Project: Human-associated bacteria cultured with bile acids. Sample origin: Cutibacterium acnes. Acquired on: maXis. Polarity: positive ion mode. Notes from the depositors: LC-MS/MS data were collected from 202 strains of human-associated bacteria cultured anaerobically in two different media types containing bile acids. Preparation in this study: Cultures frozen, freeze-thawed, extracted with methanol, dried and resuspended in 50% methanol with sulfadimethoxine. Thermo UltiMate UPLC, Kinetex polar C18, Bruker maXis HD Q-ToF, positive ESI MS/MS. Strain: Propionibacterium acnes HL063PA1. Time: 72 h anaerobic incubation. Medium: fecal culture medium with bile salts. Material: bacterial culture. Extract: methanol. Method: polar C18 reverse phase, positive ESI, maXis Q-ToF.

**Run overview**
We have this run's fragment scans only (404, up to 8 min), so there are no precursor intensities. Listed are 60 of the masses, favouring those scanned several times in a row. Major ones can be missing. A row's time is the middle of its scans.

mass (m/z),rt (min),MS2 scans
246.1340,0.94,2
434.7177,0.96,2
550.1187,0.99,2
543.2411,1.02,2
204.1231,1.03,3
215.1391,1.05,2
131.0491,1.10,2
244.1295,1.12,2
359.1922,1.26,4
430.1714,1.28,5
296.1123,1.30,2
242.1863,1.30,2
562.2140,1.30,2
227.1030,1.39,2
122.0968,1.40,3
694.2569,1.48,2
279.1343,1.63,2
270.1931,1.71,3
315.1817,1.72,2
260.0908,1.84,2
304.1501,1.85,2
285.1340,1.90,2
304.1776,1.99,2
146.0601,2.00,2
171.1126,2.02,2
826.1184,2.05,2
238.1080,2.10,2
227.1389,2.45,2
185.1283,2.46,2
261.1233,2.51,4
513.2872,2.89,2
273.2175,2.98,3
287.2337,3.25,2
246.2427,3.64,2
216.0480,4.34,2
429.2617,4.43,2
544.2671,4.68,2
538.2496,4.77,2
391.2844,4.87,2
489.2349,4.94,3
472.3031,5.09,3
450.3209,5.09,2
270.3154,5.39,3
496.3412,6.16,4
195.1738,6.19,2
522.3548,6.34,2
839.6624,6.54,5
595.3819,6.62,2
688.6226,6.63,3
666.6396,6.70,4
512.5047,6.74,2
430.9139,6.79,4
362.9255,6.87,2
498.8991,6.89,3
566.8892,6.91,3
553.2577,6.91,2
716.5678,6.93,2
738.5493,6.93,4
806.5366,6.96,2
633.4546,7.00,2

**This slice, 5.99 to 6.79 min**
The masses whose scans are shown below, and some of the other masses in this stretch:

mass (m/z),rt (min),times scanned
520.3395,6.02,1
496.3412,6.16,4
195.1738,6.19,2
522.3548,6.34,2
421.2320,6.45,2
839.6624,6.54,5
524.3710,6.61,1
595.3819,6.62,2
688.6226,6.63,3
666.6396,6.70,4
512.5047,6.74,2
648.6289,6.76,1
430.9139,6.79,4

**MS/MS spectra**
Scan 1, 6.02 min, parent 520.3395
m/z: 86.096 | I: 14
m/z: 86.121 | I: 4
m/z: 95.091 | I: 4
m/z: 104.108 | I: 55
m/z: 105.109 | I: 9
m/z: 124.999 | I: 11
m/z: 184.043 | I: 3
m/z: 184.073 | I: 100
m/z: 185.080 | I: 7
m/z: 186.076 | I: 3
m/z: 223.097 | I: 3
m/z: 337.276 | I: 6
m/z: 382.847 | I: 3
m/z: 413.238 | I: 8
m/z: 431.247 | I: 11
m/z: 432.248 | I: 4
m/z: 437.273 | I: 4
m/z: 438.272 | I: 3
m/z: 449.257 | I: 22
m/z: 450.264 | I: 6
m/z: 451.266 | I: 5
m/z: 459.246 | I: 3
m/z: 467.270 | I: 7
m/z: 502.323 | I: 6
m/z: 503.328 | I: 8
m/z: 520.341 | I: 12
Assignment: lysophosphatidylcholine; LPC 18:2; C26H50NO7P; [M+H]+.
Peak assignments:
  m/z 86.096 C5H12N+
  m/z 124.999 C2H6O4P+
  m/z 184.073 C5H15NO4P+
  m/z 185.080 C9H13O4+
  m/z 520.341 precursor

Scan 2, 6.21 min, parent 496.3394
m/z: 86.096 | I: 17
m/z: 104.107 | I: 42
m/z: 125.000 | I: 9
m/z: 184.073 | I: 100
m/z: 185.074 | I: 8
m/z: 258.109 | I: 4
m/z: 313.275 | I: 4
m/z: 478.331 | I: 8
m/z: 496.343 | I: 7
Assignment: Lipid: LPC 16:0 (C24H50NO7P, [M+H]+).
Peak assignments:
  m/z 86.096 C5H12N+
  m/z 104.107 C5H14NO+
  m/z 125.000 C2H6O4P+
  m/z 184.073 C5H15NO4P+
  m/z 313.275 C19H37O3+
  m/z 478.331 C24H49NO6P+ (loss of H2O)
  m/z 496.343 precursor

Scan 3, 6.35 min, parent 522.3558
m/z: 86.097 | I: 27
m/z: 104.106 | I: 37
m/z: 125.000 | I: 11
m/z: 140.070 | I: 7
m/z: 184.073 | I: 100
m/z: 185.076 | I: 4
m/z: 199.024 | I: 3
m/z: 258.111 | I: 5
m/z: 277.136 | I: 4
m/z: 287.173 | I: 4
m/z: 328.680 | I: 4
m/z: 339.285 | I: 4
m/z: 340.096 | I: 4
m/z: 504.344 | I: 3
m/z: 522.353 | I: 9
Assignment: [M+H]+ of LPC 18:1, C26H52NO7P (rule-based lipid annotation).
Peak assignments:
  m/z 86.097 C5H12N+
  m/z 104.106 C5H14NO+
  m/z 125.000 C2H6O4P+
  m/z 140.070 C7H10NO2+
  m/z 184.073 C5H15NO4P+
  m/z 258.111 C8H21NO6P+
  m/z 522.353 precursor

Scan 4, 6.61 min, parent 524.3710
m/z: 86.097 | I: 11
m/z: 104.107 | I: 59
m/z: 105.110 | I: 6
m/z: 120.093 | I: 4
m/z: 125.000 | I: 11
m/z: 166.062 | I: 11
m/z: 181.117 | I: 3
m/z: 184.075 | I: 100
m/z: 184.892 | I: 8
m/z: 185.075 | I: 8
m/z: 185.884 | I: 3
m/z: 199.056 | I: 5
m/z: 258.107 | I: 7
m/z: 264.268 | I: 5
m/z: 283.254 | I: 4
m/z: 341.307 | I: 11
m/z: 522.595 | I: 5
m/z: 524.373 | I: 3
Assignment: Lipid: LPC 18:0 (C26H54NO7P, [M+H]+).
Peak assignments:
  m/z 86.097 C5H12N+
  m/z 104.107 C5H14NO+
  m/z 125.000 C2H6O4P+
  m/z 166.062 C5H13NO3P+
  m/z 264.268 C18H34N+
  m/z 341.307 C24H39N+•
  m/z 524.373 precursor

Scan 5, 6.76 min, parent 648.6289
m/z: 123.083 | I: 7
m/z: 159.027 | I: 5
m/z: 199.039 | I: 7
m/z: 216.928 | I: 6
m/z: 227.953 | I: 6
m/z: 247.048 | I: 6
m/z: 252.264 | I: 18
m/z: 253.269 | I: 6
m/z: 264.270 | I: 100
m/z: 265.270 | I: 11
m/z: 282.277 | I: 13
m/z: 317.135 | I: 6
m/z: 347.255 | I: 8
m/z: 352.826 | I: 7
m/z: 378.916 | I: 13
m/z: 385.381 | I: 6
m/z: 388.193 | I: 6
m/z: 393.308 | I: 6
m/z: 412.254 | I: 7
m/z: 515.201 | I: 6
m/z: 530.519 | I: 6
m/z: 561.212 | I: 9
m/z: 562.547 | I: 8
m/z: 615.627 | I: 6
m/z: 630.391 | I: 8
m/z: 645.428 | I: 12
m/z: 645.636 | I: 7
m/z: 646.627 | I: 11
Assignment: The fragments point to ceramide: Cer 18:1;O2/24:1, C42H81NO3, [M+H]+.

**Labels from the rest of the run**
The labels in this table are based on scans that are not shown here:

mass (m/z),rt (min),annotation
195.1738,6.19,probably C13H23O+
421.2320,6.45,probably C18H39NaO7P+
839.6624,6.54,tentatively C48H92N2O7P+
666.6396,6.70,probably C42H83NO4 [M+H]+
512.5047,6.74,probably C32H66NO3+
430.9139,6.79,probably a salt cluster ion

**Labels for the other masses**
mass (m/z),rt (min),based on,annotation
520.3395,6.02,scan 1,"LPC 18:2, C26H50NO7P [M+H]+"
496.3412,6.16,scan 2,"LPC 16:0, C24H50NO7P [M+H]+"
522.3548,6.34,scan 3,"LPC 18:1, C26H52NO7P [M+H]+"
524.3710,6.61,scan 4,"LPC 18:0, C26H54NO7P [M+H]+"
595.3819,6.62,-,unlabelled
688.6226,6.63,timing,probably [M+Na]+ of the molecule that gives 666.6396 (C42H83NO4)
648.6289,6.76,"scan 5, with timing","Cer 18:1;O2/24:1, C42H81NO3 [M+H]+, though it may just be [M+H-H2O]+ of the molecule that gives 666.6396 (C42H83NO4)"

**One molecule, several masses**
- At 6.70 min, 2 masses probably come from one molecule, C42H83NO4: 666.6396 [M+H]+ and 688.6226 [M+Na]+.